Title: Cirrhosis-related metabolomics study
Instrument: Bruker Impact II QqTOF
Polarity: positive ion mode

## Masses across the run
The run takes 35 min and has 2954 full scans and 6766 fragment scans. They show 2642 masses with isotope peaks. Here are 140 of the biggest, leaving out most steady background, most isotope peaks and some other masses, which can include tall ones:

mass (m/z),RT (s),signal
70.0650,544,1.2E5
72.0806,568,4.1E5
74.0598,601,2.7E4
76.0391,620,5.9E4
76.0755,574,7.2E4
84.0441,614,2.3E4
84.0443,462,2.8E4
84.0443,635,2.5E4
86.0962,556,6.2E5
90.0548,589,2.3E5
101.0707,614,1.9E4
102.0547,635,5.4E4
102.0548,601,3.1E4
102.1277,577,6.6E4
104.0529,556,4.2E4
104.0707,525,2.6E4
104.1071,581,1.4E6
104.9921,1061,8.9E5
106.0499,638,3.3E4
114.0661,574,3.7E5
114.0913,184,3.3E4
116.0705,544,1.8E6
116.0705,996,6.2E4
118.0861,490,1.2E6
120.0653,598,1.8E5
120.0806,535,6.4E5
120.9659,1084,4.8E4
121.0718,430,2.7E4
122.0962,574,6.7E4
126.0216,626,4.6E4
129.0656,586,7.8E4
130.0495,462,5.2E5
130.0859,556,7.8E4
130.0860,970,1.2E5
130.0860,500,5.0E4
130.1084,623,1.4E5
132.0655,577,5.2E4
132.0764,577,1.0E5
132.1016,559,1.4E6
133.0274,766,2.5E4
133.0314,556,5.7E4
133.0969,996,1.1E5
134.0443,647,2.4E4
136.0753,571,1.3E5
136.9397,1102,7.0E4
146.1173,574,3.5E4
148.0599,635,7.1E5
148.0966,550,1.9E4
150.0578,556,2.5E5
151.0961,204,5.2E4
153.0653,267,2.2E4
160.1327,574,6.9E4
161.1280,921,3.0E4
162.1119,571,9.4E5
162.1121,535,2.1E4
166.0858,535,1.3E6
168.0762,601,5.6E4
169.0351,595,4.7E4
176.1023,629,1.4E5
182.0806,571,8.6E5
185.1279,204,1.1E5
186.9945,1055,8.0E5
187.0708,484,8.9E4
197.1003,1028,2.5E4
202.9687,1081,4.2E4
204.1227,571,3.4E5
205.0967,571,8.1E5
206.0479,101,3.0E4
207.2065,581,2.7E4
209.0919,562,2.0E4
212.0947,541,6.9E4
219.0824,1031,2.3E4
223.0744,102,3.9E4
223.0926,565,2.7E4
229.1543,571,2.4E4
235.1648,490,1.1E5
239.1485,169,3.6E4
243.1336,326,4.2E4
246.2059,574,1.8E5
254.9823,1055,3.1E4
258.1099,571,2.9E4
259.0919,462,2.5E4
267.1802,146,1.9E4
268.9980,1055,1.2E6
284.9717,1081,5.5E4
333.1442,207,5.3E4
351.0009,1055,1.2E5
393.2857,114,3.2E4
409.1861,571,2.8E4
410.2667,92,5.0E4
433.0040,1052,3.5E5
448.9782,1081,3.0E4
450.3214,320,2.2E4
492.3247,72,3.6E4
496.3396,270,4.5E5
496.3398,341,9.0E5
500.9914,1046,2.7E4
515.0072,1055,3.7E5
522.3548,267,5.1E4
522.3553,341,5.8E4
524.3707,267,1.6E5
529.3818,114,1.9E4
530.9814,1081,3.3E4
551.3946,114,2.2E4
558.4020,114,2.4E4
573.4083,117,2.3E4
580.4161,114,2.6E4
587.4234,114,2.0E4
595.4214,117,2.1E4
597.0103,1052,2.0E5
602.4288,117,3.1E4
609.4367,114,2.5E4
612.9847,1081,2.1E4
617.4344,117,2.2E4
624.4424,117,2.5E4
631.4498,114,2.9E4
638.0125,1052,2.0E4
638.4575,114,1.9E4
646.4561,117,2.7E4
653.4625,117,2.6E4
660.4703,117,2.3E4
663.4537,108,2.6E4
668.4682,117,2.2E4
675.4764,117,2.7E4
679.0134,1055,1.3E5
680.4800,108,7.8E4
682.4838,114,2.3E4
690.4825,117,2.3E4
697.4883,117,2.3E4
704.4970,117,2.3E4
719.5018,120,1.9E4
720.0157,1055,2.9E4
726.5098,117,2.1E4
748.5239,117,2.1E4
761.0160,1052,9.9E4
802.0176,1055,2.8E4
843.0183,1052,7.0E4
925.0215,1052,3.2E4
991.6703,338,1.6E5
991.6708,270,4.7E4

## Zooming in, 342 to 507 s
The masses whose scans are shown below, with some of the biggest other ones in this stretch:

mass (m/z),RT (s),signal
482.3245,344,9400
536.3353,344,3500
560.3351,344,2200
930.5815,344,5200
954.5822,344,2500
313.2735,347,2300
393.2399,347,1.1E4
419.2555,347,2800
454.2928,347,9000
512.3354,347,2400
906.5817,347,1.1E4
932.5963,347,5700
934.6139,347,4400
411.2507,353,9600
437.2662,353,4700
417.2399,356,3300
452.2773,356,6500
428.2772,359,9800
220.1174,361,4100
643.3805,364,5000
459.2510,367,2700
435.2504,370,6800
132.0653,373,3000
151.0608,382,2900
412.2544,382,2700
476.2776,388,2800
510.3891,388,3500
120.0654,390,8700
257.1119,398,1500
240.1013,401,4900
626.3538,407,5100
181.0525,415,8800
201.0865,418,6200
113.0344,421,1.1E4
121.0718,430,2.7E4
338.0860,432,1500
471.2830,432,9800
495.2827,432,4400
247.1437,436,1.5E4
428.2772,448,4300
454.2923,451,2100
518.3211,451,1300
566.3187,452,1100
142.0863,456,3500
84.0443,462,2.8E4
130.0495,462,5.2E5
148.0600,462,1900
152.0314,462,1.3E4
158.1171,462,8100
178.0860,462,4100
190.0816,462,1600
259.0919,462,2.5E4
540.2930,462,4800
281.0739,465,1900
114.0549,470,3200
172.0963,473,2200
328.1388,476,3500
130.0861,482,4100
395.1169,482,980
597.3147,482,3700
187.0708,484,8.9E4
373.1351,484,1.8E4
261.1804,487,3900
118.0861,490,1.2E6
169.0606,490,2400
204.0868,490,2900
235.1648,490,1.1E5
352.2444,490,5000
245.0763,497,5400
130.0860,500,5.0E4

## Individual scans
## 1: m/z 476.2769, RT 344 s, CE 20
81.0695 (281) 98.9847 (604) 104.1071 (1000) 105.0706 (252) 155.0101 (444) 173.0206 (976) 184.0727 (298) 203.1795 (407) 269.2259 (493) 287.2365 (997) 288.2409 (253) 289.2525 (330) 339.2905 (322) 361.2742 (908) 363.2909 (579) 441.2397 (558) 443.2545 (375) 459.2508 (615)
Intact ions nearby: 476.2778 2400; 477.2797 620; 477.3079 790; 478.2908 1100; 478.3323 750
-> A weak lead: LPE 16:0, C21H44NO7P, [M+Na]+. Another ion of the same compound would help confirm this. Confidence 0.55.
Peak formulas, by exact mass: m/z 81.0695 C6H9+ | m/z 104.1071 C5H14NO+ | m/z 105.0706 C8H9+ | m/z 203.1795 C15H23+ | m/z 339.2905 C19H40NaO3+ | m/z 459.2508 C21H41NaO7P+

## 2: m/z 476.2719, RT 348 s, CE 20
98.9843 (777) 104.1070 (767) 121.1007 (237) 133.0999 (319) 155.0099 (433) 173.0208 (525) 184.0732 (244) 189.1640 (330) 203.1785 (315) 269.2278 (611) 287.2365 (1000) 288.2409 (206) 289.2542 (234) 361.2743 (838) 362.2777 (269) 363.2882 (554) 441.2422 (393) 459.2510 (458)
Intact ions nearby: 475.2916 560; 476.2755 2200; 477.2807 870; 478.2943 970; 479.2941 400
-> A weak lead: LPE 16:0, C21H44NO7P, [M+Na]+. Another ion of the same compound would help confirm this. Confidence 0.51.
Peak formulas, by exact mass: m/z 104.1070 C5H14NO+ | m/z 121.1007 C9H13+ | m/z 189.1640 C14H21+ | m/z 269.2278 C20H29+ | m/z 289.2542 C20H33O+ | m/z 459.2510 C21H41NaO7P+

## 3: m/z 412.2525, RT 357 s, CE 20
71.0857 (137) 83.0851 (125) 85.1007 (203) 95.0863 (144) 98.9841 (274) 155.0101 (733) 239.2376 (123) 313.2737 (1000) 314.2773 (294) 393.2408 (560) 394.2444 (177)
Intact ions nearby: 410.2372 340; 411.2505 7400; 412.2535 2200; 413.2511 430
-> A weak lead: LPA 16:0, C19H39O7P, [M+H]+. The selected precursor is its M+1 isotope peak. Confidence 0.53.

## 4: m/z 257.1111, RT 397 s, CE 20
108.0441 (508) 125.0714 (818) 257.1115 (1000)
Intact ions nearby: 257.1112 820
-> C11H17N2O5+; most likely C11H16N2O5 as [M+H]+. No structure assigned. This scan alone may not settle the call. Confidence 0.91.
Peak formulas, by exact mass: m/z 108.0441 C6H6NO+ | m/z 125.0714 C6H9N2O+ | m/z 257.1115 C11H17N2O5+ (precursor)
Chance of each structure for C11H16N2O5 [M+H]+: 1-(beta-Ribofuranosyl)-1,4-dihydronicotinamide, NC(=O)C1=CN(C2OC(CO)C(O)C2O)C=CC1, p=0.42 | O=C(NC1OC(CO)C(O)C1O)C1C=CC=NC1, p=0.03 | not listed, p=0.55

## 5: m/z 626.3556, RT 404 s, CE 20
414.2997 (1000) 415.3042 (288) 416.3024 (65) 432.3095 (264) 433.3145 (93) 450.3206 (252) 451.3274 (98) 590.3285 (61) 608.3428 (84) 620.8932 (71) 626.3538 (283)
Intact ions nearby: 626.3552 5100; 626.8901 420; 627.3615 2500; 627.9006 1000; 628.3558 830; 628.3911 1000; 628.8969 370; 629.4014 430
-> C32H52NO11+; most likely C32H51NO11 as [M+H]+. No structure assigned. Confidence 0.94.
Peak formulas, by exact mass: m/z 414.2997 C26H40NO3+ | m/z 432.3095 C26H42NO4+ | m/z 450.3206 C26H44NO5+ | m/z 451.3274 C23H47O8+ | m/z 590.3285 C32H48NO9+ | m/z 608.3428 C32H50NO10+ | m/z 626.3538 C32H52NO11+ (precursor)
Chance of each structure for C32H51NO11 [M+H]+: CC(CCC(=O)NCC(=O)O)C1CCC2C3CCC4CC(OC5OC(C(=O)O)C(O)C(O)C5O)CCC4(C)C3CC(O)C12C (in silico), p=0.17 | Glycochenodeoxycholic acid 3-glucuronide, CC(CCC(=O)NCC(=O)O)C1CCC2C3C(O)CC4CC(OC5OC(C(=O)O)C(O)C(O)C5O)CCC4(C)C3CCC12C, p=0.15 | not listed, p=0.68

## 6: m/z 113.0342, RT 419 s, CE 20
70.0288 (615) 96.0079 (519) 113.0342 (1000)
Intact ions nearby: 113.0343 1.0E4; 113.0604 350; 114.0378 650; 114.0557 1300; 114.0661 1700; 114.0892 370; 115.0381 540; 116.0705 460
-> Likely Uracil, O=c1cc[nH]c(=O)[nH]1 (C4H4N2O2, [M+H]+). Confidence 0.80.
Peak formulas, by exact mass: m/z 70.0288 C3H4NO+ | m/z 96.0079 C4H2NO2+ | m/z 113.0342 C4H5N2O2+ (precursor)
Chance of each structure for C4H4N2O2 [M+H]+: Uracil, O=c1cc[nH]c(=O)[nH]1, p=0.80 | not listed, p=0.20

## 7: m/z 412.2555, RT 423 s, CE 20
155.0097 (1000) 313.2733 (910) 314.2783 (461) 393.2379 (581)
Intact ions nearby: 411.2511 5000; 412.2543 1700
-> Probably LPA 16:0, C19H39O7P, as [M+H]+. The selected precursor is its M+1 isotope peak. Confidence 0.87.

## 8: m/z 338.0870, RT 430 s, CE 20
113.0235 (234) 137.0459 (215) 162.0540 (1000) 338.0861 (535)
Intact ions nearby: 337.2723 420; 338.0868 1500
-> Best ion formula, uncertain: C15H16NO8+. Confidence 0.64.
Peak formulas, by exact mass: m/z 113.0235 C5H5O3+ | m/z 137.0459 C4H9O5+ | m/z 162.0540 C9H8NO2+ | m/z 338.0861 C15H16NO8+ (precursor)
Chance of each structure for C15H15NO8 [M+H]+: O=C(O)C1OC(Oc2cnc3c(O)cccc3c2)C(O)C(O)C1O, p=0.33 | not listed, p=0.67

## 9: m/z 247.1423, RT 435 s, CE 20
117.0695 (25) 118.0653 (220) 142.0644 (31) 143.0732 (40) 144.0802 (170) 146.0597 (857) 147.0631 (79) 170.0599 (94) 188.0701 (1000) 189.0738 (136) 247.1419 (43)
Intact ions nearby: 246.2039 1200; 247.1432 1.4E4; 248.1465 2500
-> The ion is C14H19N2O2+. Confidence 1.00.
Peak formulas, by exact mass: m/z 118.0653 C8H8N+ | m/z 144.0802 C10H10N+ | m/z 146.0597 C9H8NO+ | m/z 170.0599 C11H8NO+ | m/z 188.0701 C11H10NO2+ | m/z 247.1419 C14H19N2O2+ (precursor)

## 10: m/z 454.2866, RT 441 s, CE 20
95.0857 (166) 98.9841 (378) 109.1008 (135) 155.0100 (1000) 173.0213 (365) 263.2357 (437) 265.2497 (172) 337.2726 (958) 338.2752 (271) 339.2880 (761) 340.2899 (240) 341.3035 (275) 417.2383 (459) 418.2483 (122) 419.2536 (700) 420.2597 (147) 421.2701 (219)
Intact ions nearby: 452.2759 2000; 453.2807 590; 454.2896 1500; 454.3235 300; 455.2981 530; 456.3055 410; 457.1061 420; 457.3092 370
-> The ion is C21H45NO7P+. Confidence 0.90. Likely class: Glycerophospholipids.
Peak formulas, by exact mass: m/z 95.0857 C7H11+ | m/z 98.9841 H4O4P+ | m/z 109.1008 C8H13+ | m/z 155.0100 C3H8O5P+ | m/z 263.2357 C18H31O+ | m/z 265.2497 C18H33O+ | m/z 419.2536 C21H40O6P+

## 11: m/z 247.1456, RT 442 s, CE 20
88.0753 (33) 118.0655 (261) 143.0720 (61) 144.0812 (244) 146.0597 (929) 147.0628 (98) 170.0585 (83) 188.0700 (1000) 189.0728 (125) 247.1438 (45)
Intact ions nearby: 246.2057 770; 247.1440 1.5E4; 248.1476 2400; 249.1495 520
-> The ion is C14H19N2O2+. Confidence 1.00. Likely class: Carboxylic acids and derivatives.
Peak formulas, by exact mass: m/z 118.0655 C8H8N+ | m/z 144.0812 C10H10N+ | m/z 146.0597 C9H8NO+ | m/z 170.0585 C11H8NO+ | m/z 188.0700 C11H10NO2+ | m/z 247.1438 C14H19N2O2+ (precursor)

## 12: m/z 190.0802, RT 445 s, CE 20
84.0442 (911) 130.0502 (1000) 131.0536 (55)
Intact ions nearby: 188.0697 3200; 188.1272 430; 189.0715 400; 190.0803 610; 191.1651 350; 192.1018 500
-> C6H12N3O4+; most likely C6H11N3O4 as [M+H]+. No structure assigned. Confidence 0.90.
Peak formulas, by exact mass: m/z 84.0442 C4H6NO+ | m/z 130.0502 C5H8NO3+
Chance of each structure for C6H11N3O4 [M+H]+: 5-amino-2-(carbamoylamino)-5-oxopentanoic acid, NC(=O)CCC(NC(N)=O)C(=O)O, p=0.13 | 2-Guanidinopentanedioic acid, NC(N)=NC(CCC(=O)O)C(=O)O, p=0.11 | not listed, p=0.76

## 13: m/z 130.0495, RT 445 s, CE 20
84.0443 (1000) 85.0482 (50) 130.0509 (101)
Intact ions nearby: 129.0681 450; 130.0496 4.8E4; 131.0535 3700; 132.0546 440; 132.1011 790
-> C5H8NO3+; most likely C5H7NO3 as [M+H]+. No structure assigned. Confidence 0.86.
Peak formulas, by exact mass: m/z 84.0443 C4H6NO+ | m/z 130.0509 C5H8NO3+ (precursor)
Chance of each structure for C5H7NO3 [M+H]+: Pyroglutamic acid, O=C1CCC(C(=O)O)N1, p=0.22 | 4-hydroxy-2,3-dihydro-1H-pyrrole-2-carboxylic acid, O=C(O)C1CC(O)=CN1, p=0.07 | 3,4-dihydro-2H-1,4-oxazine-3-carboxylic acid, O=C(O)C1COC=CN1, p=0.05 | not listed, p=0.66

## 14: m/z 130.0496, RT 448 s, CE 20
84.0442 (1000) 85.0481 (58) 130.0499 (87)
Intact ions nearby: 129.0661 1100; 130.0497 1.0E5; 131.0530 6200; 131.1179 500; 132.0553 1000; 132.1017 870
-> C5H8NO3+; most likely C5H7NO3 as [M+H]+. No structure assigned. Confidence 0.86. Likely class: Carboxylic acids and derivatives.
Peak formulas, by exact mass: m/z 84.0442 C4H6NO+ | m/z 130.0499 C5H8NO3+ (precursor)
Chance of each structure for C5H7NO3 [M+H]+: Pyroglutamic acid, O=C1CCC(C(=O)O)N1, p=0.22 | 4-hydroxy-2,3-dihydro-1H-pyrrole-2-carboxylic acid, O=C(O)C1CC(O)=CN1, p=0.07 | 3,4-dihydro-2H-1,4-oxazine-3-carboxylic acid, O=C(O)C1COC=CN1, p=0.05 | not listed, p=0.66

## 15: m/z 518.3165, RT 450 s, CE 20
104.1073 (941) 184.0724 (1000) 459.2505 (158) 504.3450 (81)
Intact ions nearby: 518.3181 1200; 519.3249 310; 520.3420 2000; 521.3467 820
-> Best ion formula, uncertain: C24H50NNaO7P+. Another ion of the same compound would help confirm this. Confidence 0.73.
Peak formulas, by exact mass: m/z 104.1073 C5H14NO+ | m/z 459.2505 C21H41NaO7P+

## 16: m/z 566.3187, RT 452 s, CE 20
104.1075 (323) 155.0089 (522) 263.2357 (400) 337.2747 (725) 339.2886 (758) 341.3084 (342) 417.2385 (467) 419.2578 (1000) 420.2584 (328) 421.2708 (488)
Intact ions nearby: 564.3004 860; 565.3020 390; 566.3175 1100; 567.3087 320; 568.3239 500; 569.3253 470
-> A weak lead: LPC 20:4, C28H50NO7P, [M+Na]+. Another ion of the same compound would help confirm this. Confidence 0.54.
Peak formulas, by exact mass: m/z 104.1075 C5H14NO+

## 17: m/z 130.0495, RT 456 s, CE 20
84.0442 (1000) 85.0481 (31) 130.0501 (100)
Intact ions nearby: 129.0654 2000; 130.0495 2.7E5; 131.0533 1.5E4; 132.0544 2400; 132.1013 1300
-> The ion is C5H8NO3+. May be an in-source fragment. Confidence 1.00.
Peak formulas, by exact mass: m/z 84.0442 C4H6NO+ | m/z 130.0501 C5H8NO3+ (precursor)

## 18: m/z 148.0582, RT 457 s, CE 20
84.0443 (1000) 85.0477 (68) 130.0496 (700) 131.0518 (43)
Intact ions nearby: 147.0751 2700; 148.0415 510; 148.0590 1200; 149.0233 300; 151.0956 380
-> glutamic acid, NC(CCC(=O)O)C(=O)O; C5H9NO4, [M+H]+. No standard was run. Confidence 0.91. Likely class: Carboxylic acids and derivatives.
Peak formulas, by exact mass: m/z 84.0443 C4H6NO+ | m/z 130.0496 C5H8NO3+
Chance of each structure for C5H9NO4 [M+H]+: glutamic acid, NC(CCC(=O)O)C(=O)O, p=0.91 | not listed, p=0.09

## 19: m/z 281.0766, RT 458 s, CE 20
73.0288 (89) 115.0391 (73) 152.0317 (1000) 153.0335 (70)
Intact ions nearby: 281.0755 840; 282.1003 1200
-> This mass peaks at the same time as that of scan 13, and together they fit one molecule, C5H7NO3, as [M+H]+ there and [2M+Na]+ here. The ion is then C10H14N2NaO6+.
Peak formulas, by exact mass: m/z 73.0288 C3H5O2+ | m/z 115.0391 C5H7O3+ | m/z 152.0317 C5H7NNaO3+

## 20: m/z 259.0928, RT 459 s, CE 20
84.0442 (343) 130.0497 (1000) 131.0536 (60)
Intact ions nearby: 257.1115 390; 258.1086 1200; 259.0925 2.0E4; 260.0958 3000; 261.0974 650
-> This mass peaks at the same time as that of scan 13, and together they fit one molecule, C5H7NO3, as [M+H]+ there and [2M+H]+ here. The ion is then C10H15N2O6+.
Peak formulas, by exact mass: m/z 84.0442 C4H6NO+ | m/z 130.0497 C5H8NO3+

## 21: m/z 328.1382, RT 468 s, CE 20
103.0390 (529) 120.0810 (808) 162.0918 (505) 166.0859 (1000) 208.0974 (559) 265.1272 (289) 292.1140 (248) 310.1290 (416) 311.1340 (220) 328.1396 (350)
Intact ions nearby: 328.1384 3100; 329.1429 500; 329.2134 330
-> C15H22NO7+; most likely C15H21NO7 as [M+H]+. No structure assigned. Confidence 0.96.
Peak formulas, by exact mass: m/z 103.0390 C4H7O3+ | m/z 120.0810 C8H10N+ | m/z 162.0918 C10H12NO+ | m/z 166.0859 C9H12NO2+ | m/z 208.0974 C11H14NO3+ | m/z 310.1290 C15H20NO6+ | m/z 328.1396 C15H22NO7+ (precursor)
Chance of each structure for C15H21NO7 [M+H]+: O=C(O)C(Cc1ccccc1)NC1OC(CO)C(O)C(O)C1O (in silico), p=0.20 | not listed, p=0.80

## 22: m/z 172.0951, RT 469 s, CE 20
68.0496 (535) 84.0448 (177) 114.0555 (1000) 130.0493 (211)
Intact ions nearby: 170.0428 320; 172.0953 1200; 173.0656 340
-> C8H14NO3+; most likely C8H13NO3 as [M+H]+. No structure assigned. Confidence 0.97. Likely class: Carboxylic acids and derivatives.
Peak formulas, by exact mass: m/z 68.0496 C4H6N+ | m/z 84.0448 C4H6NO+ | m/z 114.0555 C5H8NO2+ | m/z 130.0493 C5H8NO3+
Chance of each structure for C8H13NO3 [M+H]+: CC(=O)CC1CCC(C(=O)O)N1 (in silico), p=0.18 | not listed, p=0.82

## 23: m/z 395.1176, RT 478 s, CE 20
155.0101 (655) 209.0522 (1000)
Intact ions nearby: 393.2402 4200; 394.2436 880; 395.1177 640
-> The ion is C14H20N4NaO8+. Another ion of the same compound would help confirm this. Confidence 0.96.

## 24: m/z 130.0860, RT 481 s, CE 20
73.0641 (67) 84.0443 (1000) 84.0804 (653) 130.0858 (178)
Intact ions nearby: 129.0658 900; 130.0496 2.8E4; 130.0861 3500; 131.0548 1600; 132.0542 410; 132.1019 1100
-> C6H12NO2+; most likely C6H11NO2 as [M+H]+. No structure assigned. Confidence 0.76. The spectrum may be mixed.
Peak formulas, by exact mass: m/z 73.0641 C4H9O+ | m/z 84.0443 C4H6NO+ | m/z 84.0804 C5H10N+ | m/z 130.0858 C6H12NO2+ (precursor)

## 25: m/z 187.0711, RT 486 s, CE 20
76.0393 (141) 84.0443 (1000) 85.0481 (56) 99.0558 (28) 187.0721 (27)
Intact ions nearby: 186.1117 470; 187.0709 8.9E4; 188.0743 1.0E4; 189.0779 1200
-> The ion is C7H11N2O4+. Confidence 0.99.
Peak formulas, by exact mass: m/z 76.0393 C2H6NO2+ | m/z 84.0443 C4H6NO+ | m/z 187.0721 C7H11N2O4+ (precursor)
Chance of each structure for C7H10N2O4 [M+H]+: NCC(=O)N1C(=O)CCC1C(=O)O (in silico), p=0.14 | Pyroglutamylglycine, O=C(O)CNC(=O)C1CCC(O)=N1, p=0.05 | not listed, p=0.81

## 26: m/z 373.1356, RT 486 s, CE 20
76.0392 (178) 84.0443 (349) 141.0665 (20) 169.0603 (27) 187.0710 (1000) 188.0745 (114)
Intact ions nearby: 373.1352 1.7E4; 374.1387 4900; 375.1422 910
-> Comes out with scan 25, and together they fit one molecule, C7H10N2O4, as [M+H]+ there and [2M+H]+ here. That would make the ion C14H21N4O8+.
Peak formulas, by exact mass: m/z 76.0392 C2H6NO2+ | m/z 84.0443 C4H6NO+ | m/z 187.0710 C7H11N2O4+

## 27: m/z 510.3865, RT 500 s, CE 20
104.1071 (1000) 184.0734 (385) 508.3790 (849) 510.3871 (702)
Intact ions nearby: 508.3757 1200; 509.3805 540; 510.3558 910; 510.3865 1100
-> C26H57NO6P+; most likely C26H56NO6P as [M+H]+. No structure assigned. Confidence 0.97. Likely class: Glycerophospholipids.
Peak formulas, by exact mass: m/z 104.1071 C5H14NO+ | m/z 510.3871 C26H57NO6P+ (precursor)

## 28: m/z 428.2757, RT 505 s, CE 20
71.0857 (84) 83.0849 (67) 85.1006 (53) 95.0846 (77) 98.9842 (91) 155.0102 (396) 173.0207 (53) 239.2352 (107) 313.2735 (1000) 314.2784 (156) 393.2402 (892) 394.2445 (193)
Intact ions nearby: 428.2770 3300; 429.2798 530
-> The ion is C19H43NO7P+. This scan alone may not settle the call. Confidence 0.96.
Peak formulas, by exact mass: m/z 71.0857 C5H11+ | m/z 83.0849 C6H11+ | m/z 85.1006 C6H13+ | m/z 95.0846 C7H11+ | m/z 98.9842 H4O4P+ | m/z 155.0102 C3H8O5P+ | m/z 173.0207 C3H10O6P+ | m/z 239.2352 C16H31O+ | m/z 393.2402 C19H38O6P+

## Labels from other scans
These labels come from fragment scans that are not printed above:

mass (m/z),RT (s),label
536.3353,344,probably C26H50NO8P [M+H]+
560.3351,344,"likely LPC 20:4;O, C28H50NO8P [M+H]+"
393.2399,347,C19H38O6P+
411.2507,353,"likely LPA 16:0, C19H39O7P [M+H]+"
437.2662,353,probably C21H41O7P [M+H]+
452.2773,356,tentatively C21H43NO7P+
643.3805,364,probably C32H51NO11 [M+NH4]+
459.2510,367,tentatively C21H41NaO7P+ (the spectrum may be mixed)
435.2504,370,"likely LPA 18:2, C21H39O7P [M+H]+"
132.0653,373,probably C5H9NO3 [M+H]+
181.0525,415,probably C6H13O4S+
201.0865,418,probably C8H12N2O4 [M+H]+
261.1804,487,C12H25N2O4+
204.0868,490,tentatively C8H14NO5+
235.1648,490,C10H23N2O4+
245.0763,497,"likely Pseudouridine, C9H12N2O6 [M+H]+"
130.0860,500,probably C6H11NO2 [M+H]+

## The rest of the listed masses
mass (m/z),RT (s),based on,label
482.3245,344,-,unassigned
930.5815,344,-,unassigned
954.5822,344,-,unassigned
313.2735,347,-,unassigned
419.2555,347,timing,probably [M+H-H2O]+ of the molecule that gives 437.2662 (C21H41O7P)
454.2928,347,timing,probably [M+NH4]+ of the molecule that gives 437.2662 (C21H41O7P)
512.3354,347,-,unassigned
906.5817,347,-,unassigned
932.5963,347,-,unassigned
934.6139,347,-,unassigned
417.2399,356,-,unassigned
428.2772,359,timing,probably [M+NH4]+ of the molecule that gives 411.2507 (likely LPA 16:0)
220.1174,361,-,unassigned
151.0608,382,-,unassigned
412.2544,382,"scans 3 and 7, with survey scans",probably an isotope peak of 411.2507
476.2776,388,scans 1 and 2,"tentatively LPE 16:0, C21H44NO7P [M+Na]+"
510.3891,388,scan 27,probably C26H56NO6P [M+H]+
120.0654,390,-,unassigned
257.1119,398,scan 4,probably C11H16N2O5 [M+H]+
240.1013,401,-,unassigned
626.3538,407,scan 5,probably C32H51NO11 [M+H]+
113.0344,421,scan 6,"likely Uracil, C4H4N2O2 [M+H]+"
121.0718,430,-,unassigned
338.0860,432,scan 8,tentatively C15H16NO8+
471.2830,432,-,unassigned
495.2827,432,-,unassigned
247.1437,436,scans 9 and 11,C14H19N2O2+
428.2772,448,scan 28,probably C19H43NO7P+
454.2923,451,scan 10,C21H45NO7P+
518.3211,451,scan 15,tentatively C24H50NNaO7P+
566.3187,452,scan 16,"tentatively LPC 20:4, C28H50NO7P [M+Na]+"
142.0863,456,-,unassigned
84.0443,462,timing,probably an in-source fragment of the molecule that gives 259.0919 (C10H15N2O6+)
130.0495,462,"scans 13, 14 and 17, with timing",probably [M+H-H2O]+ of the molecule that gives 148.0600 (glutamic acid)
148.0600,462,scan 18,"glutamic acid, C5H9NO4 [M+H]+"
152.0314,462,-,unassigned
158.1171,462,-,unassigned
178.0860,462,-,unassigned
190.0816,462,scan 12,probably C6H11N3O4 [M+H]+
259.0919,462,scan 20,C10H15N2O6+
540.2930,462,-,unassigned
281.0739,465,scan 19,probably C10H14N2NaO6+
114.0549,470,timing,probably an in-source fragment of the molecule that gives 172.0963 (C8H13NO3)
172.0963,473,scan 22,probably C8H13NO3 [M+H]+
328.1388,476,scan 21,probably C15H21NO7 [M+H]+
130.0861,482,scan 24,probably C6H11NO2 [M+H]+ (the spectrum may be mixed)
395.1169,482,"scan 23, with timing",probably [2M+Na]+ of the molecule that gives 187.0708 (C7H10N2O4)
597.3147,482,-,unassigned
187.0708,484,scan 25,"C7H11N2O4+, which with 373.1351 and 395.1169 fits [M+H]+ of C7H10N2O4"
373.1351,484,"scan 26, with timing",probably [2M+H]+ of the molecule that gives 187.0708 (C7H10N2O4)
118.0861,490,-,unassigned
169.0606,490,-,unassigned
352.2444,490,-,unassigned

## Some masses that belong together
- At 353 s, 2 masses probably come from one molecule, likely LPA 16:0 (C19H39O7P): 411.2507 [M+H]+ and 428.2772 [M+NH4]+.
- At 353 s, 3 masses probably come from one molecule, C21H41O7P: 437.2662 [M+H]+, 454.2928 [M+NH4]+ and 419.2555 [M+H-H2O]+.
- At 462 s, 2 masses probably come from one molecule, glutamic acid (C5H9NO4): 148.0600 [M+H]+ and 130.0495 [M+H-H2O]+.
- At 473 s, 2 masses probably come from one molecule, C8H13NO3: 172.0963 [M+H]+ and 114.0549 fragment.
- At 484 s, 3 masses probably come from one molecule, C7H10N2O4: 187.0708 [M+H]+, 373.1351 [2M+H]+ and 395.1169 [2M+Na]+.